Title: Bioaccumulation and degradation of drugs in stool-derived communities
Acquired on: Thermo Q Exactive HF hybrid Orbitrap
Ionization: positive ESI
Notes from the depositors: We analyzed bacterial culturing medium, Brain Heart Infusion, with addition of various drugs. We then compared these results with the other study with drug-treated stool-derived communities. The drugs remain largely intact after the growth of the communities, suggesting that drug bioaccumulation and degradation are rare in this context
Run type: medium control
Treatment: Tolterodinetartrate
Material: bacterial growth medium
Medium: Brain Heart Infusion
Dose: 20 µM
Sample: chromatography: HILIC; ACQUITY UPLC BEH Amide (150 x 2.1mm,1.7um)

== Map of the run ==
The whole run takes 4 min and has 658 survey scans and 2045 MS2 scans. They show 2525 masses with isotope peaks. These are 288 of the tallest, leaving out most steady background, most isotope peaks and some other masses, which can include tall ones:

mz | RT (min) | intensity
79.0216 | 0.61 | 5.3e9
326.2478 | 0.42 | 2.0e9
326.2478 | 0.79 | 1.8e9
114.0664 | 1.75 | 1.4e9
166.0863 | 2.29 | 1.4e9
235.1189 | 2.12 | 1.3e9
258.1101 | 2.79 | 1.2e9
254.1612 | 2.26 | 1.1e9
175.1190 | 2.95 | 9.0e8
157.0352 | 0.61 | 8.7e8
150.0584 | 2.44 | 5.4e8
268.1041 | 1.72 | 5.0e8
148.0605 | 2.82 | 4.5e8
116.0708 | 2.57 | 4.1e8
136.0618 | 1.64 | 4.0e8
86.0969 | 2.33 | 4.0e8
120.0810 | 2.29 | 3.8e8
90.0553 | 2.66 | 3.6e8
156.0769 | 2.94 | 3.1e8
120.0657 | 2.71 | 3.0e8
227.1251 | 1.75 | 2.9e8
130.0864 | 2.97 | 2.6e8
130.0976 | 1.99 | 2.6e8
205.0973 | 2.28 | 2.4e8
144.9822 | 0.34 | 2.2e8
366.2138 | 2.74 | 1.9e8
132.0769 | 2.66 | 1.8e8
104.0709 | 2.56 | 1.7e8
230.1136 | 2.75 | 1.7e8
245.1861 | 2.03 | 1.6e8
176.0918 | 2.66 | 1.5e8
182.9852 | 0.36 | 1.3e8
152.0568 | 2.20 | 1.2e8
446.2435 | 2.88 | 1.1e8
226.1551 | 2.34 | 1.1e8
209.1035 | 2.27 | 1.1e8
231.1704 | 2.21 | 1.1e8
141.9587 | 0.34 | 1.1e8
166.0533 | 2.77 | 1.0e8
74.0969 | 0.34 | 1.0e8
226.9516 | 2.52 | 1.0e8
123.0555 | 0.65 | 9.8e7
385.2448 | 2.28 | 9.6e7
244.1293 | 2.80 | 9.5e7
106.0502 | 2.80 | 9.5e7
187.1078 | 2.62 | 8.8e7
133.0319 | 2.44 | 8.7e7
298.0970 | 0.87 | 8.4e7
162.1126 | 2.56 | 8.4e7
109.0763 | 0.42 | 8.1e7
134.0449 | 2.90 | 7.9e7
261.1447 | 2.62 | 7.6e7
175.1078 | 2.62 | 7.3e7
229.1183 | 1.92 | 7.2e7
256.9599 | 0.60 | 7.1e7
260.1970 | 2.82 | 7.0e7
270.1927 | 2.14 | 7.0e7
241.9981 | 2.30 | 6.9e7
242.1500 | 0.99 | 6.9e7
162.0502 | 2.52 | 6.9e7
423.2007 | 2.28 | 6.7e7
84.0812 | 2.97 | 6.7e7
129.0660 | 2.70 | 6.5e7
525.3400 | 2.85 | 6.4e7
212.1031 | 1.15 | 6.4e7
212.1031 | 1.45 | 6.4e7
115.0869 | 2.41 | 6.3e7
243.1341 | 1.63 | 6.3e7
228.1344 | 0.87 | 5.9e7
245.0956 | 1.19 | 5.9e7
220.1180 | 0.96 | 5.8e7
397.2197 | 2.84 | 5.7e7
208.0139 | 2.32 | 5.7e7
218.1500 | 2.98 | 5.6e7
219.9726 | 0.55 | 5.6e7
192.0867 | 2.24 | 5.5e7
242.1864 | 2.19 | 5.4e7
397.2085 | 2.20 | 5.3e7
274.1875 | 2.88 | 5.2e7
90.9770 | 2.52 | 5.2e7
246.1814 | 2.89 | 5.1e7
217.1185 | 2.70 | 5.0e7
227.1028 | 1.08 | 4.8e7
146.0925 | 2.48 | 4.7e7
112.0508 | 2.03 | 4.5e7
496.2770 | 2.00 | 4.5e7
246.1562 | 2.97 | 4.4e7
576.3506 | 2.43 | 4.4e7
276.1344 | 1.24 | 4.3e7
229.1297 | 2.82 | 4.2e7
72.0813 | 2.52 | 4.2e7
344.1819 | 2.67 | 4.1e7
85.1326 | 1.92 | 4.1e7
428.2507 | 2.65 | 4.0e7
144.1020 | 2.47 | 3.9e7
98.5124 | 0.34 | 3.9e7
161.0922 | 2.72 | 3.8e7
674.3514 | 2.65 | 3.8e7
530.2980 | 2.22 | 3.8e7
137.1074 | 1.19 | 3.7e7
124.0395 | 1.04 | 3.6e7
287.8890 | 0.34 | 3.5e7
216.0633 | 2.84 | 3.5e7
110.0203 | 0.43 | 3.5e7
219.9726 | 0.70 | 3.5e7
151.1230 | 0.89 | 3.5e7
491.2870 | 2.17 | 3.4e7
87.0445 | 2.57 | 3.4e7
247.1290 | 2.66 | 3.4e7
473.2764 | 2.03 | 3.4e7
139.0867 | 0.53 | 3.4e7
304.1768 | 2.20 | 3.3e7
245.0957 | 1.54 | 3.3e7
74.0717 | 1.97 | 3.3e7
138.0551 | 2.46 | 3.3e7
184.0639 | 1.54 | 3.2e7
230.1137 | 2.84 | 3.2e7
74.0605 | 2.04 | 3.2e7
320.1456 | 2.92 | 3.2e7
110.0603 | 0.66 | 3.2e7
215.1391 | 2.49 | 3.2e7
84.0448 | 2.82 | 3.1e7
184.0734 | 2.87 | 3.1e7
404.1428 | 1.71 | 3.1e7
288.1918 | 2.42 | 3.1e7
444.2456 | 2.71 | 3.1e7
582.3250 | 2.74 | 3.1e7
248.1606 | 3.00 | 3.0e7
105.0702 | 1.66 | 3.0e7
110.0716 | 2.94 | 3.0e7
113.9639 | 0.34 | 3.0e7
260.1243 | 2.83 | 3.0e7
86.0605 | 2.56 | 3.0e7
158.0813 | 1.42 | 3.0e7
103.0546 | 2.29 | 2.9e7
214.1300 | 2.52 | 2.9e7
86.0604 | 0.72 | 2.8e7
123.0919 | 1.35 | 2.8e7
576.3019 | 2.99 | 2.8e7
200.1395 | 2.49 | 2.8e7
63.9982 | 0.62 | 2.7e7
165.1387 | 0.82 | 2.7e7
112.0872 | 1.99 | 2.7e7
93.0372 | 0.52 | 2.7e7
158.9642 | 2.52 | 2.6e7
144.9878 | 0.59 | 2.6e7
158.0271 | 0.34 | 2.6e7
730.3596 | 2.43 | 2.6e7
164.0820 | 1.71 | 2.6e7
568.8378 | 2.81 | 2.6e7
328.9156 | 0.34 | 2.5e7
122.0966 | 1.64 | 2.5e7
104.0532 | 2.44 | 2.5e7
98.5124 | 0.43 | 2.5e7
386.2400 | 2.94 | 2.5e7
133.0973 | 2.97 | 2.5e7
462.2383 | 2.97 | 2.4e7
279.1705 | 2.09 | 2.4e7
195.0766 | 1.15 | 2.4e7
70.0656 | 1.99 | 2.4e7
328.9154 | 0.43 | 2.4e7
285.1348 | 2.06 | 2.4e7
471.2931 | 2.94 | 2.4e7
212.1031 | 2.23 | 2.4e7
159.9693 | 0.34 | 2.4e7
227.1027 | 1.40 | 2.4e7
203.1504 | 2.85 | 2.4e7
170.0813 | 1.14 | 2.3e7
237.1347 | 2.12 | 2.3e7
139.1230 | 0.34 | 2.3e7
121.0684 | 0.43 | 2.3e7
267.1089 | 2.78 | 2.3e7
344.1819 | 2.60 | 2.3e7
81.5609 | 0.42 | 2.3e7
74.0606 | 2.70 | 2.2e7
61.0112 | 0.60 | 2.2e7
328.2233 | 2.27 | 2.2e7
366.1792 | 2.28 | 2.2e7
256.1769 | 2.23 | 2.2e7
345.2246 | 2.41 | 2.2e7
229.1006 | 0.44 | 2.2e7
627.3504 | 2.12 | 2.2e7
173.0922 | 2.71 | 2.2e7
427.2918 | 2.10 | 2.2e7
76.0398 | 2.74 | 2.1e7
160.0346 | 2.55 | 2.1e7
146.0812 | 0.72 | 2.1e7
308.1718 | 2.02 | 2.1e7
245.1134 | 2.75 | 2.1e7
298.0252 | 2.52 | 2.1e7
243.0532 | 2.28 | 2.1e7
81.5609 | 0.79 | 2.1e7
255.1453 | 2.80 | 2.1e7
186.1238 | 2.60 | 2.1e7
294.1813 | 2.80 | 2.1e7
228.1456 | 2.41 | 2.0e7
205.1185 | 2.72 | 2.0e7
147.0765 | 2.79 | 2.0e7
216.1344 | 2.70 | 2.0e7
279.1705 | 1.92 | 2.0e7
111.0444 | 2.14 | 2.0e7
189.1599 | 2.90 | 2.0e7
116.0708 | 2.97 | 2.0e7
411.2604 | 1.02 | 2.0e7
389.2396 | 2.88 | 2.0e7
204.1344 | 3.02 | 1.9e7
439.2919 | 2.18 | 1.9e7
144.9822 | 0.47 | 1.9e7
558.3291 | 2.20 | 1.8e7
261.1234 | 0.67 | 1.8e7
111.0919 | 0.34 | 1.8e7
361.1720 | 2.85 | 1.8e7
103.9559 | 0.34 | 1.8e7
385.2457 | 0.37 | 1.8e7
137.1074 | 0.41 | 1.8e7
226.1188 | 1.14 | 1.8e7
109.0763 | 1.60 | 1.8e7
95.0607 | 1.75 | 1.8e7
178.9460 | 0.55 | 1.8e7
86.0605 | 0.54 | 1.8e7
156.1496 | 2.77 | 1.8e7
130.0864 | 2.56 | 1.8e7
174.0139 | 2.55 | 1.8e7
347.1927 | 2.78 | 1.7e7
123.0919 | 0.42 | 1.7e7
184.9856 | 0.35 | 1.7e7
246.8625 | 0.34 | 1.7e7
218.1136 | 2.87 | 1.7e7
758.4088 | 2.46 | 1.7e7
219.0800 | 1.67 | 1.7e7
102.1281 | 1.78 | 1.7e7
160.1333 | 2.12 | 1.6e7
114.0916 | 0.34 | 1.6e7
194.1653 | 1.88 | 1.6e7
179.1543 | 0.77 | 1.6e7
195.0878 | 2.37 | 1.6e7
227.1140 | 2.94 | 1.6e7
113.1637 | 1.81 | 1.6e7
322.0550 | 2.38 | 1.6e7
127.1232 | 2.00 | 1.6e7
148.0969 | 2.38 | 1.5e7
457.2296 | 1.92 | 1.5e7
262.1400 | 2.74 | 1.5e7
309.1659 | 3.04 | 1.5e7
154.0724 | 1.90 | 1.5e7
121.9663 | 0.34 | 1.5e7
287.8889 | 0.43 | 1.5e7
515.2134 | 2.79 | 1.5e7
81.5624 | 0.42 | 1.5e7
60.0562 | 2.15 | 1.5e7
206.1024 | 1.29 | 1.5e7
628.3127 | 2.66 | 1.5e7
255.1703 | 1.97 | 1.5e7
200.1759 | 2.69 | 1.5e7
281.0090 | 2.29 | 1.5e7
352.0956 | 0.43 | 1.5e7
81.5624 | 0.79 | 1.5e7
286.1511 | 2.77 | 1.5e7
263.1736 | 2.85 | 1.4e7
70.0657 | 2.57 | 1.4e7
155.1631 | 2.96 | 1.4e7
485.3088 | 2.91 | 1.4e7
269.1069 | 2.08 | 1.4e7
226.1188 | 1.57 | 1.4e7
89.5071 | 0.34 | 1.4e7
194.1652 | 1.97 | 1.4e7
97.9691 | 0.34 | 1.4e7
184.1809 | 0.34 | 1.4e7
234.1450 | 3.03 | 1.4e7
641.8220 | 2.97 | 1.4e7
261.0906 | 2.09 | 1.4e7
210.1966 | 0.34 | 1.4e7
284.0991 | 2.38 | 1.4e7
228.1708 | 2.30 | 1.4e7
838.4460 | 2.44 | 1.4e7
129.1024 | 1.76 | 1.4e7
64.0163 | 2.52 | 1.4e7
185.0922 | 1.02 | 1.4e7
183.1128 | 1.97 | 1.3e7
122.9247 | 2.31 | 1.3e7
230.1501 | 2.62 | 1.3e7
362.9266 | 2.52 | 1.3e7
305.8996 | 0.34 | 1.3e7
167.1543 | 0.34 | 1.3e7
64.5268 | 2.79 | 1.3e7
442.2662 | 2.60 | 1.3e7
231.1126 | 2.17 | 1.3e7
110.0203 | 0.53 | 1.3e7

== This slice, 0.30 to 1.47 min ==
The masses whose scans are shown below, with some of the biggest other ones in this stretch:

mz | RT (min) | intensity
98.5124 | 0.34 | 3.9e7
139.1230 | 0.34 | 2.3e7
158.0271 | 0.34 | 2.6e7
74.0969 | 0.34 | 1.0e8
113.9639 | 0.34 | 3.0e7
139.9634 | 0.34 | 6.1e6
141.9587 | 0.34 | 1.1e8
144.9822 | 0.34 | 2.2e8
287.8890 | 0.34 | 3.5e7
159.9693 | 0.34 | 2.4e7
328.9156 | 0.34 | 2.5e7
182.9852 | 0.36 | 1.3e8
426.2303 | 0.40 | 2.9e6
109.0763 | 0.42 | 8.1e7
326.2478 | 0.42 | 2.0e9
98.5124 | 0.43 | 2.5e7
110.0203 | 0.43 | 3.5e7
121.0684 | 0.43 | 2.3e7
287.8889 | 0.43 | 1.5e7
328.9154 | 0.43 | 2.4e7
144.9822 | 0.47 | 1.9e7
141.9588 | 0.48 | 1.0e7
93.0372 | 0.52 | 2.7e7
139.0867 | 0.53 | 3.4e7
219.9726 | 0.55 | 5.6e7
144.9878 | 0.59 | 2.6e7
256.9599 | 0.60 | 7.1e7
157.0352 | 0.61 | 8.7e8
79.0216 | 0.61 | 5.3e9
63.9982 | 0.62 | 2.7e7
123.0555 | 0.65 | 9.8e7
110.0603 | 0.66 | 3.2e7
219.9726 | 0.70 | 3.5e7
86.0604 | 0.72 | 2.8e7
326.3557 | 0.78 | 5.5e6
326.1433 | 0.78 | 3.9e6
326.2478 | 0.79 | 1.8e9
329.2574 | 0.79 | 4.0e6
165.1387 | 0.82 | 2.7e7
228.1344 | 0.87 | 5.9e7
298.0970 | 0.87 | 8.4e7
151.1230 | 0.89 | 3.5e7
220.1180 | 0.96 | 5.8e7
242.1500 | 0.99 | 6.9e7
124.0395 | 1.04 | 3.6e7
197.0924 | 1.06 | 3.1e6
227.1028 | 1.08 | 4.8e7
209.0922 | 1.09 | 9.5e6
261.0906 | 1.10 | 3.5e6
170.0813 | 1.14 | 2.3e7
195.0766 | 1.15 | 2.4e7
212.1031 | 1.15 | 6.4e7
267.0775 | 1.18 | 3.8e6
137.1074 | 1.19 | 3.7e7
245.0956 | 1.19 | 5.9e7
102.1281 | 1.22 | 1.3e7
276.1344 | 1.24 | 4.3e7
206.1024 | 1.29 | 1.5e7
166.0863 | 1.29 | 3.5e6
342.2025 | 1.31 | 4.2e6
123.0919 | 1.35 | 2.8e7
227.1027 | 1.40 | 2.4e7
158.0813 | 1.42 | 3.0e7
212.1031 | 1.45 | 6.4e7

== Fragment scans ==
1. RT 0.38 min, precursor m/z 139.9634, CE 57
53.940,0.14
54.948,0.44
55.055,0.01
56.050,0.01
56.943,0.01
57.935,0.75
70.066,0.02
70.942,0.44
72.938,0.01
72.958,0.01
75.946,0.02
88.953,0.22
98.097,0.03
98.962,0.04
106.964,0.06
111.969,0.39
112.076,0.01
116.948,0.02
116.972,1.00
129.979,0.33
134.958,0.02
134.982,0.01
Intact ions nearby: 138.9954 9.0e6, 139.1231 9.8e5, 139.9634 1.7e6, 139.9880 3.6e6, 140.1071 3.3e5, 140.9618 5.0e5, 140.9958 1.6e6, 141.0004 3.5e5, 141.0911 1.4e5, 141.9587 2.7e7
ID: Reads as inorganic or metal-containing ion. Confidence 0.80. The spectrum may be mixed.

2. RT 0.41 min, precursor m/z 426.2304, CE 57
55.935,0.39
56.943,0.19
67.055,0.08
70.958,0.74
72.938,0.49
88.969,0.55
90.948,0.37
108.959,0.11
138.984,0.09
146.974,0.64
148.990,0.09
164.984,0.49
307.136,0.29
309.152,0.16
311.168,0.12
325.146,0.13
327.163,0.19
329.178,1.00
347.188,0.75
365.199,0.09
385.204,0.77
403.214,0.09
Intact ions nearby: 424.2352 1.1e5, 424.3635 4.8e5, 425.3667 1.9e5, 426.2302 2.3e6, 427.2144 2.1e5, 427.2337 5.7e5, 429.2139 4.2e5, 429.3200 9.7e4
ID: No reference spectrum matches. Formula: undetermined. Fragments with one fitting formula: 67.055 C5H7+.

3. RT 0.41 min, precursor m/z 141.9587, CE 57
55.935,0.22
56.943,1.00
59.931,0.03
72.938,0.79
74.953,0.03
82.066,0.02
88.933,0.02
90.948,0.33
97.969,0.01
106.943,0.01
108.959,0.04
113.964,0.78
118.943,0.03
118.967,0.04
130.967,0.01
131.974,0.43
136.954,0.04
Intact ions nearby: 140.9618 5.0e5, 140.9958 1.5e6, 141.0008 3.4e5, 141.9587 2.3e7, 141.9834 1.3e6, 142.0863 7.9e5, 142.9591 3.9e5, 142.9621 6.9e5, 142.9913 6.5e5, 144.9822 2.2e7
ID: Reads as inorganic or metal-containing ion. Confidence 0.80.

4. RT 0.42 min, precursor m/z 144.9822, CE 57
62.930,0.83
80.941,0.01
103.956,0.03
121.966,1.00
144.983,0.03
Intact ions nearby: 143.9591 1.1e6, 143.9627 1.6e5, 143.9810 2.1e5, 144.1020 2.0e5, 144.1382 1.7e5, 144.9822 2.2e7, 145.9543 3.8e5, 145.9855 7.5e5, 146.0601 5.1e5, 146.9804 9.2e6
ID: Reads as inorganic or metal-containing ion. Confidence 0.80.

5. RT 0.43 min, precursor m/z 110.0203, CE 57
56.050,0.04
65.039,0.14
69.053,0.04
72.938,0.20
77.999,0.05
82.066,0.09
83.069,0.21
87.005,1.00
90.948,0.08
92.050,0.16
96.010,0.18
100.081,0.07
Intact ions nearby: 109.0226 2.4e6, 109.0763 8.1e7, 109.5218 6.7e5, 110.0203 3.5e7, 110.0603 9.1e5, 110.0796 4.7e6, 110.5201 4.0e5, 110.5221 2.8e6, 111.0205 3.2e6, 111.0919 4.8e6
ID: Reads as inorganic or metal-containing ion. A better scan would help confirm this. Confidence 0.90.

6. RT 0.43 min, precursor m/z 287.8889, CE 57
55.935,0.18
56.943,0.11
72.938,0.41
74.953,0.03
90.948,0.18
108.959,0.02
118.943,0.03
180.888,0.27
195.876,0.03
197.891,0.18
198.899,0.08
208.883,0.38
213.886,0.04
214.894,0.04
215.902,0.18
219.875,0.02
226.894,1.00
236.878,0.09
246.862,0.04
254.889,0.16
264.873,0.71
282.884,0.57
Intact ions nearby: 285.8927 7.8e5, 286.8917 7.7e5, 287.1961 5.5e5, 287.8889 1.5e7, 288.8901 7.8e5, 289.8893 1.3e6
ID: Reads as inorganic or metal-containing ion. Confidence 0.80.

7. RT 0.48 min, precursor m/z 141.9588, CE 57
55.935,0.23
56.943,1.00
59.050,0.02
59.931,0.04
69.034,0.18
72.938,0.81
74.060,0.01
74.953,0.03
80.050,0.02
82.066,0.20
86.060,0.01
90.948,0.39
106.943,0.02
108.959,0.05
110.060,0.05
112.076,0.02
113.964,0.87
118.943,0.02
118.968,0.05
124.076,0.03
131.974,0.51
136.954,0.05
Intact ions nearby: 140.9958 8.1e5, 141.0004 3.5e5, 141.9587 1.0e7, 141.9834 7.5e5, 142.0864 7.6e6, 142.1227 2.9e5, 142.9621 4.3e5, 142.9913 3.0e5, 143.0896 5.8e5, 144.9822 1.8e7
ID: Reads as inorganic or metal-containing ion. Confidence 0.80.

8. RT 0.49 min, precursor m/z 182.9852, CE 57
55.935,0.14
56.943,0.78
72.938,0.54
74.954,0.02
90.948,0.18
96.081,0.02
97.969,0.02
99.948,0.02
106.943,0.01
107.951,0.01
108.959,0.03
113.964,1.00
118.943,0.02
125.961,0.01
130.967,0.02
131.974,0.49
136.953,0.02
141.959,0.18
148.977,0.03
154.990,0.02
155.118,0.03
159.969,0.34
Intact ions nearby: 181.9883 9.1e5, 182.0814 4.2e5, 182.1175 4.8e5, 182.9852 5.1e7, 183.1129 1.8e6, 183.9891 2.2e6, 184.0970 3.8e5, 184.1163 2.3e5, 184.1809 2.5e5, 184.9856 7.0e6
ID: Reads as inorganic or metal-containing ion. Confidence 0.80.

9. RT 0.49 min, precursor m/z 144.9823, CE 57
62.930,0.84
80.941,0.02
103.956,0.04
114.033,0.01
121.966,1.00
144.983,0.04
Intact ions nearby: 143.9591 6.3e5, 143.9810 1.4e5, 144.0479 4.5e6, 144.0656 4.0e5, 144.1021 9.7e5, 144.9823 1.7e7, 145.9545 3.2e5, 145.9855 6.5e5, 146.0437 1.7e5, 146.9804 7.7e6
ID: Reads as inorganic or metal-containing ion. Confidence 0.80.

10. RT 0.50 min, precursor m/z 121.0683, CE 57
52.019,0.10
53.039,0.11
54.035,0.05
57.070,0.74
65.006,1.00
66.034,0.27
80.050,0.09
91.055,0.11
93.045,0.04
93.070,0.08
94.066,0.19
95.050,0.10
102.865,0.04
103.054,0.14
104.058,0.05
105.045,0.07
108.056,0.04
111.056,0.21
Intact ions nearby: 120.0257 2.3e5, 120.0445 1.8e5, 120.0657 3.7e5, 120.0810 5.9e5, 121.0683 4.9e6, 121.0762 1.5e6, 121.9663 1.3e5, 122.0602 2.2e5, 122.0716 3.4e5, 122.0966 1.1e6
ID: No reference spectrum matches. Ranked ion formulas (unconfirmed): C5H13OS+, score 0.48. Precursor loses C4H8 to 65.006. Fragments with one fitting formula: 57.070 C4H9+.

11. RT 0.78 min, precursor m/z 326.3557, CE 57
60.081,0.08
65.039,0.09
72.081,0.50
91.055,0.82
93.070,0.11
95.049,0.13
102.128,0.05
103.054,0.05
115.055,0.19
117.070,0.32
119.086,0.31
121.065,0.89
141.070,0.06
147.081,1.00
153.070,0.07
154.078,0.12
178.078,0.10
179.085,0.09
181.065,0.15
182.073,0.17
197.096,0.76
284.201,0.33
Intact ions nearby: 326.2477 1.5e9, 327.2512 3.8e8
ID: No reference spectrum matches. Formula: undetermined. Fragments with one fitting formula: 121.065 C8H9O+, 119.086 C9H11+, 117.070 C9H9+, 115.055 C9H7+, 103.054 C8H7+, 95.049 C6H7O+, 93.070 C7H9+, 91.055 C7H7+, 72.081 C4H10N+, 65.039 C5H5+, 60.081 C3H10N+. The spectrum may be mixed.

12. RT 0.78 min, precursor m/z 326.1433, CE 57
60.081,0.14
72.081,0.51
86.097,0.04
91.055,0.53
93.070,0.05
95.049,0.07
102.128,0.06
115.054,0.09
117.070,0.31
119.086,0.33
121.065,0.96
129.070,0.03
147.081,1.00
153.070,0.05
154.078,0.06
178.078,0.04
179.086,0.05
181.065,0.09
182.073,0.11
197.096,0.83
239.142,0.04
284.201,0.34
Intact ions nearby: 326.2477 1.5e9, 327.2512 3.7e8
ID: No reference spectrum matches. Formula: undetermined. Fragments with one fitting formula: 147.081 C10H11O+, 121.065 C8H9O+, 119.086 C9H11+, 117.070 C9H9+, 115.054 C9H7+, 102.128 C6H16N+, 95.049 C6H7O+, 93.070 C7H9+, 91.055 C7H7+, 72.081 C4H10N+, 60.081 C3H10N+. The spectrum may be mixed.

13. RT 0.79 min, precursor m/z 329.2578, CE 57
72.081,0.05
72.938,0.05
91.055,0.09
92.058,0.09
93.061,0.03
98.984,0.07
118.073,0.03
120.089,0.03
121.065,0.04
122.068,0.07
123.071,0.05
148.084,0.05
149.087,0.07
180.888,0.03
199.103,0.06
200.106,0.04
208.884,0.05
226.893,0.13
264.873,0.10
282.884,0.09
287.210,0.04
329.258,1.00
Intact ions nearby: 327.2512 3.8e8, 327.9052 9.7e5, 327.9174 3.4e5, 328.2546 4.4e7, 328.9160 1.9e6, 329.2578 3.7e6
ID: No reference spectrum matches. Formula: undetermined. Fragments with one fitting formula: 121.065 C8H9O+, 91.055 C7H7+, 72.081 C4H10N+.

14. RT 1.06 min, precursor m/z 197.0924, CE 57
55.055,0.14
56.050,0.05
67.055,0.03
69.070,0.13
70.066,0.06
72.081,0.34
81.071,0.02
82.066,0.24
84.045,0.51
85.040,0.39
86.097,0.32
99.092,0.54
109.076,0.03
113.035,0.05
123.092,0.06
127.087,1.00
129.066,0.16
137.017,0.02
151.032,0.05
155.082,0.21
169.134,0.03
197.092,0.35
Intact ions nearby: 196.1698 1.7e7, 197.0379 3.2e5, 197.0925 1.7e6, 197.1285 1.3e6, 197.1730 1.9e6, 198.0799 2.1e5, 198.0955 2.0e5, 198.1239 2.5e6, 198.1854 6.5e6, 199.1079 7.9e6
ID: The ion is C9H13N2O3+. Confidence 0.92.
Assigned peaks: 55.055: C4H7+; 56.050: C3H6N+; 69.070: C5H9+; 70.066: C4H8N+; 72.081: C4H10N+; 82.066: C5H8N+; 84.045: C4H6NO+; 85.040: C3H5N2O+; 99.092: C5H11N2+ (C4H2O3 lost); 113.035: C4H5N2O2+ (C5H8O lost); 123.092: C7H11N2+ (C2H2O3 lost); 127.087: C6H11N2O+ (C3H2O2 lost); 129.066: C5H9N2O2+ (C4H4O lost); 155.082: C7H11N2O2+ (C2H2O lost); 197.092: C9H13N2O3+ (precursor)

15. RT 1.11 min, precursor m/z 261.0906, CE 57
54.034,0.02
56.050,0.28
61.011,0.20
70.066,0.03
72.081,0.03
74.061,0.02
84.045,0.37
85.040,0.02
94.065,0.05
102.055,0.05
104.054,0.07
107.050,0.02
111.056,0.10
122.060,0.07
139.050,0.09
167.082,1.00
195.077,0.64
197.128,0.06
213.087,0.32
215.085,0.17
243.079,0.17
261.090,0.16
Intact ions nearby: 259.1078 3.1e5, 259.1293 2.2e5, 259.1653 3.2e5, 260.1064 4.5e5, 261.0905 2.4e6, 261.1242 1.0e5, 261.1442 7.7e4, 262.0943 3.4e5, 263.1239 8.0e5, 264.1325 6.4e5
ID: C10H17N2O4S+; most likely C10H16N2O4S as [M+H]+. No structure assigned. Confidence 0.97.
Assigned peaks: 56.050: C3H6N+; 61.011: C2H5S+; 84.045: C4H6NO+; 94.065: C6H8N+; 102.055: C4H8NO2+; 104.054: C4H10NS+; 111.056: C5H7N2O+; 122.060: C7H8NO+; 139.050: C6H7N2O2+; 167.082: C8H11N2O2+ (C2H6O2S lost); 195.077: C9H11N2O3+; 197.128: C10H17N2O2+ (O2S lost); 213.087: C9H13N2O4+ (CH4S lost); 215.085: C9H15N2O2S+ (CH2O2 lost); 261.090: C10H17N2O4S+ (precursor)
Possible structures for C10H16N2O4S [M+H]+ (probability): CSCCC1NC(=O)C(CCC(=O)O)NC1=O (in silico) 0.17; something else 0.83

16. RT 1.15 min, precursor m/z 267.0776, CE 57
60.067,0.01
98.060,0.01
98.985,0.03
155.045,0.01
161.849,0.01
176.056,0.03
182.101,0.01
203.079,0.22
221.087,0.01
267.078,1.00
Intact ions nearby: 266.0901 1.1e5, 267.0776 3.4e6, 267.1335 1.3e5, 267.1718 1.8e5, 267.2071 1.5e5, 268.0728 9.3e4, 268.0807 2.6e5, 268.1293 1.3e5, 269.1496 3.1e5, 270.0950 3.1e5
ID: C10H16N2NaO3S+; most likely C10H16N2O3S as [M+Na]+. No structure assigned. Confidence 0.93. Likely class: Carboxylic acids and derivatives. This ion alone may not settle the call.
Assigned peaks: 98.060: C5H8NO+; 155.045: C6H7N2O3+; 176.056: C7H9N2NaO2+•; 203.079: C9H12N2NaO2+ (CH4OS lost); 267.078: C10H16N2NaO3S+ (precursor)

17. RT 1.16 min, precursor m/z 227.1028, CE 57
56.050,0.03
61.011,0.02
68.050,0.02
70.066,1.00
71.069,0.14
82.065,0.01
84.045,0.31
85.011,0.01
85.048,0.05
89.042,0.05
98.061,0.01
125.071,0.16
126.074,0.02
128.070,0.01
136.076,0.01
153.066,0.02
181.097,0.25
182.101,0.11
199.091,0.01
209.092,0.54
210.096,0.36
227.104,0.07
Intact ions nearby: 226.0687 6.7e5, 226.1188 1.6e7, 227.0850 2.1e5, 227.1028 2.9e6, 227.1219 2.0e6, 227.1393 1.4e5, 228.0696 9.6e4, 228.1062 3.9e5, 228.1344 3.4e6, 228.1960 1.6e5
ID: [M+H]+ of C10H14N2O4; a weak lead is Cyclo(Pro-Glu), O=C(O)CCC1NC(=O)C2CCCN2C1=O or something close to it. Confidence 0.62. Likely class: Carboxylic acids and derivatives.
Assigned peaks: 70.066: C4H8N+; 84.045: C4H6NO+; 125.071: C6H9N2O+; 181.097: C9H13N2O2+ (CH2O2 lost); 209.092: C10H13N2O3+ (H2O lost); 227.104: C10H15N2O4+ (precursor)

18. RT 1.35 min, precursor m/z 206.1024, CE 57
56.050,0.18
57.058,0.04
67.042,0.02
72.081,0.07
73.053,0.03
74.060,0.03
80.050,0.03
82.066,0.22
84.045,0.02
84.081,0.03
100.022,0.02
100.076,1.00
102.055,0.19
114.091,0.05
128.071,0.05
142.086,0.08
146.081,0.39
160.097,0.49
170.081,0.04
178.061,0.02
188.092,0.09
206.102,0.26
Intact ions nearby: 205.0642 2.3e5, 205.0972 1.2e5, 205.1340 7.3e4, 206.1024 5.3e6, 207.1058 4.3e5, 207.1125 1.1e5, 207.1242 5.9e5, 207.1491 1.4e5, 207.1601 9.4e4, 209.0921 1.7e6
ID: C8H16NO5+; most likely C8H15NO5 as [M+H]+. No structure assigned. Confidence 1.00. Likely class: Carboxylic acids and derivatives.
Assigned peaks: 56.050: C3H6N+; 72.081: C4H10N+; 82.066: C5H8N+; 100.076: C5H10NO+; 102.055: C4H8NO2+; 114.091: C6H12NO+ (C2H4O4 lost); 128.071: C6H10NO2+ (C2H6O3 lost); 142.086: C7H12NO2+ (CH2O2 + H2O lost); 146.081: C6H12NO3+ (C2H4O2 lost); 160.097: C7H14NO3+ (CH2O2 lost); 188.092: C8H14NO4+ (H2O lost); 206.102: C8H16NO5+ (precursor)
Possible structures for C8H15NO5 [M+H]+ (probability): COC(=O)C(C)NC(C(=O)O)C(C)O (in silico) 0.07; CC(CC(=O)O)NC(C(=O)O)C(C)O (in silico) 0.03; something else 0.90

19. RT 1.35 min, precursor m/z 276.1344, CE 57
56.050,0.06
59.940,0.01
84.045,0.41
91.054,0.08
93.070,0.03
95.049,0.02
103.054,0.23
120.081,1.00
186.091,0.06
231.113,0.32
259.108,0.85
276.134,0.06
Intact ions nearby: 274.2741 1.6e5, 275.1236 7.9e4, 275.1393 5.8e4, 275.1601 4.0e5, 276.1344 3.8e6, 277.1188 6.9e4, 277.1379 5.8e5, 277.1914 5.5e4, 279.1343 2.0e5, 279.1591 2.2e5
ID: The ion is C14H18N3O3+. Confidence 1.00. Likely class: Carboxylic acids and derivatives.
Assigned peaks: 56.050: C3H6N+; 84.045: C4H6NO+; 91.054: C7H7+; 103.054: C8H7+; 120.081: C8H10N+; 186.091: C12H12NO+ (C2H6N2O2 lost); 231.113: C13H15N2O2+ (CH3NO lost); 259.108: C14H15N2O3+ (NH3 lost); 276.134: C14H18N3O3+ (precursor)

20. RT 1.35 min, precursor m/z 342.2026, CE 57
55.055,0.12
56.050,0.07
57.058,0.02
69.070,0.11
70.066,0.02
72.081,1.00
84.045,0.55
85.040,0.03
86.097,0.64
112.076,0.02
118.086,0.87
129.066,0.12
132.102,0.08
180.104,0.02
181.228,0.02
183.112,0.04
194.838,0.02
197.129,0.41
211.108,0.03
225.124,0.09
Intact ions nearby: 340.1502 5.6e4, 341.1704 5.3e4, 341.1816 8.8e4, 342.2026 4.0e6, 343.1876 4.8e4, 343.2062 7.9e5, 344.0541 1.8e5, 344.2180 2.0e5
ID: The ion is C16H28N3O5+. Confidence 1.00. Likely class: Polypeptides.
Assigned peaks: 55.055: C4H7+; 56.050: C3H6N+; 69.070: C5H9+; 72.081: C4H10N+; 84.045: C4H6NO+; 86.097: C5H12N+; 118.086: C5H12NO2+; 129.066: C5H9N2O2+; 132.102: C6H14NO2+; 197.129: C10H17N2O2+; 225.124: C11H17N2O3+
Possible structures (probability): Glu-Ile-Val, CCC(C)C(NC(=O)C(N)CCC(=O)O)C(=O)NC(C(=O)O)C(C)C as [M+H-H2O]+ 0.11; CCC(C)C(NC(=O)C1CCC(=O)N1)C(=O)NC(C(=O)O)C(C)C as [M+H]+ (in silico) 0.09; something else 0.80

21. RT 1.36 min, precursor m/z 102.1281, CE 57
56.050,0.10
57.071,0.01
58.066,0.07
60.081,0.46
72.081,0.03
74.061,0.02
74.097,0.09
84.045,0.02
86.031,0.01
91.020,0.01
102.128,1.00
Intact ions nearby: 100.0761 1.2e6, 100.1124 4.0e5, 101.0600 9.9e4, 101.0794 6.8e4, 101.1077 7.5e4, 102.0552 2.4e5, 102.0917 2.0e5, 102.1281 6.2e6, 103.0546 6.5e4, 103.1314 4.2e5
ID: The ion is C6H16N+. Confidence 1.00. Likely class: Organonitrogen compounds.
Assigned peaks: 58.066: C3H8N+ (C3H8 lost); 60.081: C3H10N+ (C3H6 lost); 72.081: C4H10N+ (C2H6 lost); 74.097: C4H12N+ (C2H4 lost); 102.128: C6H16N+ (precursor)

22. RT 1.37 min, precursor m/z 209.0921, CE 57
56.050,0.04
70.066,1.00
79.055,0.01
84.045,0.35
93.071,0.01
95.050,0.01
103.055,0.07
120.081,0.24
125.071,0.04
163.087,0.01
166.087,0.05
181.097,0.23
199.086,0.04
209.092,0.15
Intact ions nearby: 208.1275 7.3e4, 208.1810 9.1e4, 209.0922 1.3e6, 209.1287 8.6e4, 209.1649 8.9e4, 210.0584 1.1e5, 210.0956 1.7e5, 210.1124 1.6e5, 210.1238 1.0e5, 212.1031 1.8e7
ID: This mass peaks at the same time as that of scan 17, and the two masses fit one molecule, C10H14N2O4, as [M+H]+ there and [M+H-H2O]+ here. That would make the ion C10H13N2O3+.
Assigned peaks: 70.066: C4H8N+; 84.045: C4H6NO+; 103.055: C8H7+; 120.081: C8H10N+ (C2H3NO3 lost); 125.071: C6H9N2O+ (C4H4O2 lost); 166.087: C9H12NO2+ (HNCO lost); 181.097: C9H13N2O2+ (CO lost); 209.092: C10H13N2O3+ (precursor)

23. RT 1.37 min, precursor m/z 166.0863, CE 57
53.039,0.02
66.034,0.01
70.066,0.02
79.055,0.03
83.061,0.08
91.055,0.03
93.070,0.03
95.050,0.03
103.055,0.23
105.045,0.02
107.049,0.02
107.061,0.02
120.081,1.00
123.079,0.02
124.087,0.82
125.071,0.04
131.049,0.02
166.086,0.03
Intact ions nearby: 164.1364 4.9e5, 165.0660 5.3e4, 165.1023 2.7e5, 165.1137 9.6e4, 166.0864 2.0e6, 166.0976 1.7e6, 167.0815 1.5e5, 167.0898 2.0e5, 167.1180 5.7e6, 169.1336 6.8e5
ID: C9H11NO2, seen as [M+H]+; assigned to Phenylalanine, NC(Cc1ccccc1)C(=O)O. Confidence 0.92. Likely class: Carboxylic acids and derivatives.
Assigned peaks: 103.055: C8H7+ (CH5NO2 lost); 120.081: C8H10N+ phenylalanine immonium; 166.086: C9H12NO2+ (precursor)
Possible structures for C9H11NO2 [M+H]+ (probability): Phenylalanine, NC(Cc1ccccc1)C(=O)O 0.92; something else 0.08

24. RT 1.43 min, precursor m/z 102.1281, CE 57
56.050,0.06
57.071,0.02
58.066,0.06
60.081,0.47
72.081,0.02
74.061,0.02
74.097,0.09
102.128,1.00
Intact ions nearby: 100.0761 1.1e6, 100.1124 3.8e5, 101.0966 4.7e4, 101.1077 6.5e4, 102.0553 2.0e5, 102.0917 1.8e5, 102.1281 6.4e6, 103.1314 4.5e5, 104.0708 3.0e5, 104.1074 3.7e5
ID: The ion is C6H16N+. Confidence 1.00. Likely class: Organonitrogen compounds.
Assigned peaks: 58.066: C3H8N+ (C3H8 lost); 60.081: C3H10N+ (C3H6 lost); 74.097: C4H12N+ (C2H4 lost); 102.128: C6H16N+ (precursor)

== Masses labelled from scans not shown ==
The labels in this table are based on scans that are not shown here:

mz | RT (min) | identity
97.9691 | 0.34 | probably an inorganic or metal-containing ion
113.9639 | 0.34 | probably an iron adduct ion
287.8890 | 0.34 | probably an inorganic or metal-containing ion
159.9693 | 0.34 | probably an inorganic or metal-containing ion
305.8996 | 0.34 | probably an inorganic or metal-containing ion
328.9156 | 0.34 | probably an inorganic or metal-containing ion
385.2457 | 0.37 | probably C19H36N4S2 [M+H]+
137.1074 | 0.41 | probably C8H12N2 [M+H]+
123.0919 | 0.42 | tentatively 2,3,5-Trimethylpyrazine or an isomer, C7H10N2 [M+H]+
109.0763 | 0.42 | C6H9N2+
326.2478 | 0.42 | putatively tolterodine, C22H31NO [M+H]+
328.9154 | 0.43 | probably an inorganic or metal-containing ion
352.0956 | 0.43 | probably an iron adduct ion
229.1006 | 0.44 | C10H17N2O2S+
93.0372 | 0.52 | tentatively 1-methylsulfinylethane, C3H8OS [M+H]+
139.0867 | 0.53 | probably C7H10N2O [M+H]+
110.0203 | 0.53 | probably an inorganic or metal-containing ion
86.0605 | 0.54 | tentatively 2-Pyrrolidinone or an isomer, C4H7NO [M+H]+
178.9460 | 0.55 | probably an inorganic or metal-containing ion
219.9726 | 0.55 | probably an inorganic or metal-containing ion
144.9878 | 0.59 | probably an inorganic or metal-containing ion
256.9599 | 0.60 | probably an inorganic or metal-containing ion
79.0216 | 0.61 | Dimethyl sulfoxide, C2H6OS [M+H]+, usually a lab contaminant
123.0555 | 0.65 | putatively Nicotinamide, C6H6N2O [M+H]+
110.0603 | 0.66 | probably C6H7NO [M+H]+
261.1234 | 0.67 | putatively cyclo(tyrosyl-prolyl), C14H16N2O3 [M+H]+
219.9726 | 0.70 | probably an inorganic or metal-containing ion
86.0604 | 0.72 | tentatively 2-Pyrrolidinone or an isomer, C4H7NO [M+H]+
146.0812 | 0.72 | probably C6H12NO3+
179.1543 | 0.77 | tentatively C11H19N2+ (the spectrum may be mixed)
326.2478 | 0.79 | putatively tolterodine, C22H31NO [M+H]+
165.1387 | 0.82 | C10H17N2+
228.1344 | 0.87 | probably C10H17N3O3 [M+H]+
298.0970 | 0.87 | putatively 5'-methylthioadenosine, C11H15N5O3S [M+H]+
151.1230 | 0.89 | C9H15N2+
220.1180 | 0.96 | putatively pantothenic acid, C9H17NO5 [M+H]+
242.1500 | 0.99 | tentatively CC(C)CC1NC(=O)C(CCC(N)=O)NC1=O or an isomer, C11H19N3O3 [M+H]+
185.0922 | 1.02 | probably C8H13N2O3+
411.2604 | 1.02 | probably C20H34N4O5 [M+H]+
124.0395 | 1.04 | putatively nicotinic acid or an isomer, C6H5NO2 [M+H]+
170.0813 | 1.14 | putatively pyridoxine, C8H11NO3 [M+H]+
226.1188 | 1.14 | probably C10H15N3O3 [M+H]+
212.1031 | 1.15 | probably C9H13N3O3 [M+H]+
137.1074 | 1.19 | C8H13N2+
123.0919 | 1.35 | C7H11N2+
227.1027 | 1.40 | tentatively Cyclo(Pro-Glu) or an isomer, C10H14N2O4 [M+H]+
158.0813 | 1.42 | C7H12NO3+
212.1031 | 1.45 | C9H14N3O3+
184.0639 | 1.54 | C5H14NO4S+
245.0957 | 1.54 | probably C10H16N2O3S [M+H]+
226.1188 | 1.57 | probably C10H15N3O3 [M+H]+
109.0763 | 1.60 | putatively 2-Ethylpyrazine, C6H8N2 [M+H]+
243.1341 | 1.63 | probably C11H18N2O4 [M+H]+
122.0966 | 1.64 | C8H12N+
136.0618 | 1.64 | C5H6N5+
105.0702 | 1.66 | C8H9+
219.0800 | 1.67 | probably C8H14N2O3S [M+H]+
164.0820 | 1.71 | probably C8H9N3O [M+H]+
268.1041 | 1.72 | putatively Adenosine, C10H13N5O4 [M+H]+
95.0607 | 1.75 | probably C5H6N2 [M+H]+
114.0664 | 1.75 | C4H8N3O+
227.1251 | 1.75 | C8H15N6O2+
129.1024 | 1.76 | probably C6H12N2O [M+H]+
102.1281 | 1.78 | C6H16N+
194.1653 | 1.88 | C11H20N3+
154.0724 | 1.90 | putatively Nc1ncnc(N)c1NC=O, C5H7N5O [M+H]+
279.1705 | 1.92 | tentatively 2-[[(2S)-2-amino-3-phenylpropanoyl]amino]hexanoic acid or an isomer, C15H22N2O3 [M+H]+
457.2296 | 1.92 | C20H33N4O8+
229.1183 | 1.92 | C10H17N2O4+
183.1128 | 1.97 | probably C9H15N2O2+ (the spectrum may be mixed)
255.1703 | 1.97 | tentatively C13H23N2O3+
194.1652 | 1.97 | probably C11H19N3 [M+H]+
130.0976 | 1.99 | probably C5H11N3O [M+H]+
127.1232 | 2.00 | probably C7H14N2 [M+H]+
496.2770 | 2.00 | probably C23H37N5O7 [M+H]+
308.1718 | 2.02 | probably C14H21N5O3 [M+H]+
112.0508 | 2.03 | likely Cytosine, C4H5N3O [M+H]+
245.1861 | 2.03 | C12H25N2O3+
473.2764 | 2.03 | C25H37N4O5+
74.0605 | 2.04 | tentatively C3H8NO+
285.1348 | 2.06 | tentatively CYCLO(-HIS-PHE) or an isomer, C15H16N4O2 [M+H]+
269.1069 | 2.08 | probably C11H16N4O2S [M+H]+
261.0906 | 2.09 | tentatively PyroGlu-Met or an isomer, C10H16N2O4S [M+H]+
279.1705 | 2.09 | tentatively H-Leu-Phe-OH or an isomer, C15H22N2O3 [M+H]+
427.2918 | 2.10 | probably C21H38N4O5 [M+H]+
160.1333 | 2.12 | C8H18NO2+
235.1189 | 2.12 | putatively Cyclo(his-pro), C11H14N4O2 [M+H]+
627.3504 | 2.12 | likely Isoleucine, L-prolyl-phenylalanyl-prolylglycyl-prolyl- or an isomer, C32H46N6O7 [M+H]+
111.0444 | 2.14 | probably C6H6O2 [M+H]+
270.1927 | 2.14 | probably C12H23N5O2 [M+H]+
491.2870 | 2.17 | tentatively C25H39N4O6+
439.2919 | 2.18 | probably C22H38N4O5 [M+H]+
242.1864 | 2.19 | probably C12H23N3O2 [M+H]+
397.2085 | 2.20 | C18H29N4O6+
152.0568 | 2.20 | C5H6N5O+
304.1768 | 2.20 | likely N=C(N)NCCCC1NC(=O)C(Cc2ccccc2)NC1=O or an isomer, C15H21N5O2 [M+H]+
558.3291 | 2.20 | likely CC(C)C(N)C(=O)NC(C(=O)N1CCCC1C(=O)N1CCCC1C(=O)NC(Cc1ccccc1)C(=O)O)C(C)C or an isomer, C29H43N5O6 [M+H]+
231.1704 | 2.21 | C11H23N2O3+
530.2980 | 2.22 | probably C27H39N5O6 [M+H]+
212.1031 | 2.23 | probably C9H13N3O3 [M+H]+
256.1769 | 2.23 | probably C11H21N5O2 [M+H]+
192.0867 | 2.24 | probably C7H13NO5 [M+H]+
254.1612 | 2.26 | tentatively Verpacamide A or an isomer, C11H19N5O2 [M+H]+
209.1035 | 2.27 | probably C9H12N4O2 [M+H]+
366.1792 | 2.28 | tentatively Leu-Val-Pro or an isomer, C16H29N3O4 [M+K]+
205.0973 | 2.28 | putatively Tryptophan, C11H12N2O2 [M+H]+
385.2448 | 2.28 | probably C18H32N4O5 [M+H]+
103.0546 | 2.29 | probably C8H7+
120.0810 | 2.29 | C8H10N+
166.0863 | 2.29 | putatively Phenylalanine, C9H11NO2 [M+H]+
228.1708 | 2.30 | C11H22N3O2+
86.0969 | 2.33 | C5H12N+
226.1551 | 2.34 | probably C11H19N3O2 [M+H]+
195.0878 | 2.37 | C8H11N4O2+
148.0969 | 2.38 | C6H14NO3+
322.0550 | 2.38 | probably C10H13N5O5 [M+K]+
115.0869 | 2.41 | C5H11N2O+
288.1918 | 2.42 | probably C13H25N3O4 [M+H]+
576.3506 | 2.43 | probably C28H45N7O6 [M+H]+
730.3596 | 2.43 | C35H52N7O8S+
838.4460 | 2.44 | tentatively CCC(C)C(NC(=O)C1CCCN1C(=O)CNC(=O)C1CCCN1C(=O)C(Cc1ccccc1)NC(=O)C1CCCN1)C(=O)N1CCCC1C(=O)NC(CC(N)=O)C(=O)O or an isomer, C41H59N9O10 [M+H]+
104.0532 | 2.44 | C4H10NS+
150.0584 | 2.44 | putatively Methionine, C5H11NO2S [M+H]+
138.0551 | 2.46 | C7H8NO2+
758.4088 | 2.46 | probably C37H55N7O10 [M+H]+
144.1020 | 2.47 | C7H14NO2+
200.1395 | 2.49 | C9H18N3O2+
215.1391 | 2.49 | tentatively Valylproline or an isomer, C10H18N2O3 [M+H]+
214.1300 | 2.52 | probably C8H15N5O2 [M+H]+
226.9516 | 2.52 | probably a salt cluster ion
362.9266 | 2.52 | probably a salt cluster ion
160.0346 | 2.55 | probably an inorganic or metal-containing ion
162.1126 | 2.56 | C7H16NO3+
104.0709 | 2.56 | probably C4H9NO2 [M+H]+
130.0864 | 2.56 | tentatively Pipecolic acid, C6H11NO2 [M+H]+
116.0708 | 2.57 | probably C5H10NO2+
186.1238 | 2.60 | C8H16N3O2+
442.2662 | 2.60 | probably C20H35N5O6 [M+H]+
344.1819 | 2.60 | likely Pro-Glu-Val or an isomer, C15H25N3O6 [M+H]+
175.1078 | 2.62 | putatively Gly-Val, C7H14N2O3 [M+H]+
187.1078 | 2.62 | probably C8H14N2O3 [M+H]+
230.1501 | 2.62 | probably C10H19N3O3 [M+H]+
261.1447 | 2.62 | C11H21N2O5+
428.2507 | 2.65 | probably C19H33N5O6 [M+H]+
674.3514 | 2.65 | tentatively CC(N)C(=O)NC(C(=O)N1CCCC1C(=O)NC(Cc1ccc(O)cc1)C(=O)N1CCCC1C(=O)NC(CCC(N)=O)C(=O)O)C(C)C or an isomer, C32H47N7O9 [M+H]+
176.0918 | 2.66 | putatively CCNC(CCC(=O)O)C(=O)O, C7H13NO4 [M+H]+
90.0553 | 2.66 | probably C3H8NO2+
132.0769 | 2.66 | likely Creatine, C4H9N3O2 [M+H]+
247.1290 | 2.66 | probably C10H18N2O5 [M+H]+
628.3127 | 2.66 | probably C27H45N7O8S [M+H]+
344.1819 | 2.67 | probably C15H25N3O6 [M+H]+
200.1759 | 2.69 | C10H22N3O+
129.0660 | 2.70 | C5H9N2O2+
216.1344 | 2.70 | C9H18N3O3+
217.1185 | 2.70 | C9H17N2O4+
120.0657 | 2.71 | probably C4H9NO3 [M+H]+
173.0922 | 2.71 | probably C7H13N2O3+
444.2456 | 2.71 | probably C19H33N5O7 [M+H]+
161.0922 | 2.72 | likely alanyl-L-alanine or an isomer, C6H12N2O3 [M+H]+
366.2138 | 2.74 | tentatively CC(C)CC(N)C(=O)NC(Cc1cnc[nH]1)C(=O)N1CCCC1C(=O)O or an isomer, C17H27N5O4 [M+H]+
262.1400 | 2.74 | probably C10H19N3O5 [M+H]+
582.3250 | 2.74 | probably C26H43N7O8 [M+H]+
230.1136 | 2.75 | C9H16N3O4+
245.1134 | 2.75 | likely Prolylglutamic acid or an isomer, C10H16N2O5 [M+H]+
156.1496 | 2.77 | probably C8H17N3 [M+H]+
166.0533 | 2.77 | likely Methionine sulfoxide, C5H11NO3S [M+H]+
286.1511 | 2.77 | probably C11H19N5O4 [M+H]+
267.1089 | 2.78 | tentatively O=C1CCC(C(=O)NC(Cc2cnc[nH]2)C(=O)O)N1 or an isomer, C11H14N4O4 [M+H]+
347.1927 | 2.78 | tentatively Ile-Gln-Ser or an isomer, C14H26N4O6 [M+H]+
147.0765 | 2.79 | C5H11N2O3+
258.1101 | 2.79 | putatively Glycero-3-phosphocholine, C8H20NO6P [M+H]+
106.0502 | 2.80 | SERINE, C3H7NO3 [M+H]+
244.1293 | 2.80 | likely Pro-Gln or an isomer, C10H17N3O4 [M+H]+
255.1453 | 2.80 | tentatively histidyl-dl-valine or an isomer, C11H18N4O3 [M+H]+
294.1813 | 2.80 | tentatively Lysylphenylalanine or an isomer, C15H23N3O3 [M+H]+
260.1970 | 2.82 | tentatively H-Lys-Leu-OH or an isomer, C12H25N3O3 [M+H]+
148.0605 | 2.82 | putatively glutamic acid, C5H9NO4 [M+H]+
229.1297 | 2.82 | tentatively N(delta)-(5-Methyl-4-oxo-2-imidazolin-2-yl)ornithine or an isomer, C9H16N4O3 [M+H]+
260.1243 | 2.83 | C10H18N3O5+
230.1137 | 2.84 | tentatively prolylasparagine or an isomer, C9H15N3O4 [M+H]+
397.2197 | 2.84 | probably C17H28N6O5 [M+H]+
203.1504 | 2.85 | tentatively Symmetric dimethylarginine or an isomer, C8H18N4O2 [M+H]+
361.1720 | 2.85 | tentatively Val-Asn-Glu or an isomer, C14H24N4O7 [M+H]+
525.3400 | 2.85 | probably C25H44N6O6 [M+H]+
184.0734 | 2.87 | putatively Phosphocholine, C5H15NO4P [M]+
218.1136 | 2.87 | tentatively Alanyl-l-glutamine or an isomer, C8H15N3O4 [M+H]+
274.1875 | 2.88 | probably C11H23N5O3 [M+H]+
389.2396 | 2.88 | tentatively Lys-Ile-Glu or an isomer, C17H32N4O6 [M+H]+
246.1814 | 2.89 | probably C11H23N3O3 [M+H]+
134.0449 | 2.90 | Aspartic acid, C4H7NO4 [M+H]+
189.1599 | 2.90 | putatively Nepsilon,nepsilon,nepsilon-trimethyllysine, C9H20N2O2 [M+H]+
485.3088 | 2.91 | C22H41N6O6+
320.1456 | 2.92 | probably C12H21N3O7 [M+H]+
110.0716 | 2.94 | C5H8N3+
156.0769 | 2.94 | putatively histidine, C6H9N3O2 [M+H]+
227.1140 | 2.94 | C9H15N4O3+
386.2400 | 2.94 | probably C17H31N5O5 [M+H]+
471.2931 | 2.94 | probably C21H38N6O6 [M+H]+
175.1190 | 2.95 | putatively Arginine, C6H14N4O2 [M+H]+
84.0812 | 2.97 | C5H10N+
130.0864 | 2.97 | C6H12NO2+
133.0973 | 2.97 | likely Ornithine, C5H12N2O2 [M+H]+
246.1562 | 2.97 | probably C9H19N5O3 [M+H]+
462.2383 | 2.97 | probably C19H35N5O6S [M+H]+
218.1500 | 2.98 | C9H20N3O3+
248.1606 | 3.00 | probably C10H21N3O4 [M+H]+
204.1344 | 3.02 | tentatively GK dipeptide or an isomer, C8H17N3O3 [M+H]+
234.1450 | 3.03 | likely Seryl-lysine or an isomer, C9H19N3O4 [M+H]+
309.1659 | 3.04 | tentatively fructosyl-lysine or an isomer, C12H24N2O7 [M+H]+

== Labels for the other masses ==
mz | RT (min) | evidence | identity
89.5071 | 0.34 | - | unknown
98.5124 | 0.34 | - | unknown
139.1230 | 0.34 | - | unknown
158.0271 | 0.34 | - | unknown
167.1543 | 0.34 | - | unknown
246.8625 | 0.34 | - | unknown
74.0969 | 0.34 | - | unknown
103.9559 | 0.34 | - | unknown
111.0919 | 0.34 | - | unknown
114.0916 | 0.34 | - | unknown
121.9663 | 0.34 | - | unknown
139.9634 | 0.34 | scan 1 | probably an inorganic or metal-containing ion
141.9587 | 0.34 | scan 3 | probably an inorganic or metal-containing ion
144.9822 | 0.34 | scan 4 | probably an inorganic or metal-containing ion
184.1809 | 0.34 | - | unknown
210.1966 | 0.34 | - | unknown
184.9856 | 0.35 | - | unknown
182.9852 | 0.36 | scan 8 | probably an inorganic or metal-containing ion
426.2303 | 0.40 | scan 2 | unknown
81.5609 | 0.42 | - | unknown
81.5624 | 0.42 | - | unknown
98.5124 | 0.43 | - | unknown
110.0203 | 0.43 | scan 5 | probably an inorganic or metal-containing ion
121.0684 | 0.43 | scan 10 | unknown
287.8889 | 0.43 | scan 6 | probably an inorganic or metal-containing ion
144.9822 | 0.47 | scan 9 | probably an inorganic or metal-containing ion
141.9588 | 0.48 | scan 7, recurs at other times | probably an inorganic or metal-containing ion (perhaps background, or a peak's tail)
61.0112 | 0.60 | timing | probably [M+H-H2O]+ of the molecule that gives 79.0216 (Dimethyl sulfoxide), usually a lab contaminant
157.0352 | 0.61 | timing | probably [2M+H]+ of the molecule that gives 79.0216 (Dimethyl sulfoxide), usually a lab contaminant
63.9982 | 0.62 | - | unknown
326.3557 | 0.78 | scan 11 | unknown
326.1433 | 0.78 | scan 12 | unknown
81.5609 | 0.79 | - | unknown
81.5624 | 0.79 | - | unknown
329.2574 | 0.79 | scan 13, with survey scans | probably an isotope peak of 326.2478
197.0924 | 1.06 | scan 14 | C9H13N2O3+
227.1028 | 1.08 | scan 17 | tentatively Cyclo(Pro-Glu) or an isomer, C10H14N2O4 [M+H]+
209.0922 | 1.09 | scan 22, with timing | probably [M+H-H2O]+ of the molecule that gives 227.1028 (tentatively Cyclo(Pro-Glu) or an isomer)
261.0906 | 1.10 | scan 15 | probably C10H16N2O4S [M+H]+
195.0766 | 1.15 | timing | probably [M+H-NH3]+ of the molecule that gives 212.1031 (C9H13N3O3)
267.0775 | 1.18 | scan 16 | probably C10H16N2O3S [M+Na]+
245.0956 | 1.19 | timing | probably [M+H]+ of the molecule that gives 267.0775 (C10H16N2O3S)
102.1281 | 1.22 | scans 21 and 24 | C6H16N+
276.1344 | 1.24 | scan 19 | C14H18N3O3+
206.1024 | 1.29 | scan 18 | probably C8H15NO5 [M+H]+
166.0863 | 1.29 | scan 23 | Phenylalanine, C9H11NO2 [M+H]+
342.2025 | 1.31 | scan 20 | C16H28N3O5+
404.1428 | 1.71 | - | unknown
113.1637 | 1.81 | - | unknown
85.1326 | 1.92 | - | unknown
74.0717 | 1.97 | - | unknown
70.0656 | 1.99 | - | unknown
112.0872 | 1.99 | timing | probably [M+H-H2O]+ of the molecule that gives 130.0976 (C5H11N3O)
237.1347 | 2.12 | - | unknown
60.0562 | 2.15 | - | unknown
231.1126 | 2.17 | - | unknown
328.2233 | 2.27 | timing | probably [M+H]+ of the molecule that gives 366.1792 (tentatively Leu-Val-Pro or an isomer)
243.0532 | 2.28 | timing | probably [M+K]+ of the molecule that gives 205.0973 (putatively Tryptophan)
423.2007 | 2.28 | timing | probably [M+K]+ of the molecule that gives 385.2448 (C18H32N4O5)
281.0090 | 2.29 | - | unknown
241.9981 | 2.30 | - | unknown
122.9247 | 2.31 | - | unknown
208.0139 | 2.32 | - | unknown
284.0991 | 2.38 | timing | probably [M+H]+ of the molecule that gives 322.0550 (C10H13N5O5)
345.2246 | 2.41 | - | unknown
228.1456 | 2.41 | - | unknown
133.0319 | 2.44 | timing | probably [M+H-NH3]+ of the molecule that gives 150.0584 (putatively Methionine)
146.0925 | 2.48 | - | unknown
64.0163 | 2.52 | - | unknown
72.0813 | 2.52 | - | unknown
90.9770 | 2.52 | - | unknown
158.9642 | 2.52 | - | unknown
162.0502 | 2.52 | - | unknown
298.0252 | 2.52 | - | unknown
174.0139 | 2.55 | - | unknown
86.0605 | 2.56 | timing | probably [M+H-H2O]+ of the molecule that gives 104.0709 (C4H9NO2)
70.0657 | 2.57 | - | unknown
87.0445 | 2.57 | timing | probably [M+H-NH3]+ of the molecule that gives 104.0709 (C4H9NO2)
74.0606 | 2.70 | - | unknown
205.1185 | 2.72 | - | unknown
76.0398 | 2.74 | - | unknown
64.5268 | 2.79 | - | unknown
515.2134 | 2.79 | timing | probably [2M+H]+ of the molecule that gives 258.1101 (putatively Glycero-3-phosphocholine)
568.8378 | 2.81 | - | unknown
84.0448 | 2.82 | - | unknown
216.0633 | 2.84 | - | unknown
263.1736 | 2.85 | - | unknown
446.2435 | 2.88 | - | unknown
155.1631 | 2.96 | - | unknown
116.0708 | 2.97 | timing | probably [M+H-NH3]+ of the molecule that gives 133.0973 (likely Ornithine)
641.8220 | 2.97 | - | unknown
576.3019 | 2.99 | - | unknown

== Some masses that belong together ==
- At 0.61 min, 3 masses probably come from one molecule, Dimethyl sulfoxide (C2H6OS), usually a lab contaminant: 79.0216 [M+H]+, 61.0112 [M+H-H2O]+ and 157.0352 [2M+H]+.
- At 1.08 min, 2 masses probably come from one molecule, tentatively Cyclo(Pro-Glu) or an isomer (C10H14N2O4): 227.1028 [M+H]+ and 209.0922 [M+H-H2O]+.
- At 1.15 min, 2 masses probably come from one molecule, C9H13N3O3: 212.1031 [M+H]+ and 195.0766 [M+H-NH3]+.
- At 1.18 min, 2 masses probably come from one molecule, C10H16N2O3S: 267.0775 [M+Na]+ and 245.0956 [M+H]+.
- At 1.99 min, 2 masses probably come from one molecule, C5H11N3O: 130.0976 [M+H]+ and 112.0872 [M+H-H2O]+.
- At 2.28 min, 2 masses probably come from one molecule, tentatively Leu-Val-Pro or an isomer (C16H29N3O4): 366.1792 [M+K]+ and 328.2233 [M+H]+.
- At 2.28 min, 2 masses probably come from one molecule, putatively Tryptophan (C11H12N2O2): 205.0973 [M+H]+ and 243.0532 [M+K]+.
- At 2.28 min, 2 masses probably come from one molecule, C18H32N4O5: 385.2448 [M+H]+ and 423.2007 [M+K]+.
- At 2.38 min, 2 masses probably come from one molecule, C10H13N5O5: 322.0550 [M+K]+ and 284.0991 [M+H]+.
- At 2.44 min, 2 masses probably come from one molecule, putatively Methionine (C5H11NO2S): 150.0584 [M+H]+ and 133.0319 [M+H-NH3]+.
- At 2.56 min, 3 masses probably come from one molecule, C4H9NO2: 104.0709 [M+H]+, 86.0605 [M+H-H2O]+ and 87.0445 [M+H-NH3]+.
- At 2.79 min, 2 masses probably come from one molecule, putatively Glycero-3-phosphocholine (C8H20NO6P): 258.1101 [M+H]+ and 515.2134 [2M+H]+.
- At 2.97 min, 2 masses probably come from one molecule, likely Ornithine (C5H12N2O2): 133.0973 [M+H]+ and 116.0708 [M+H-NH3]+.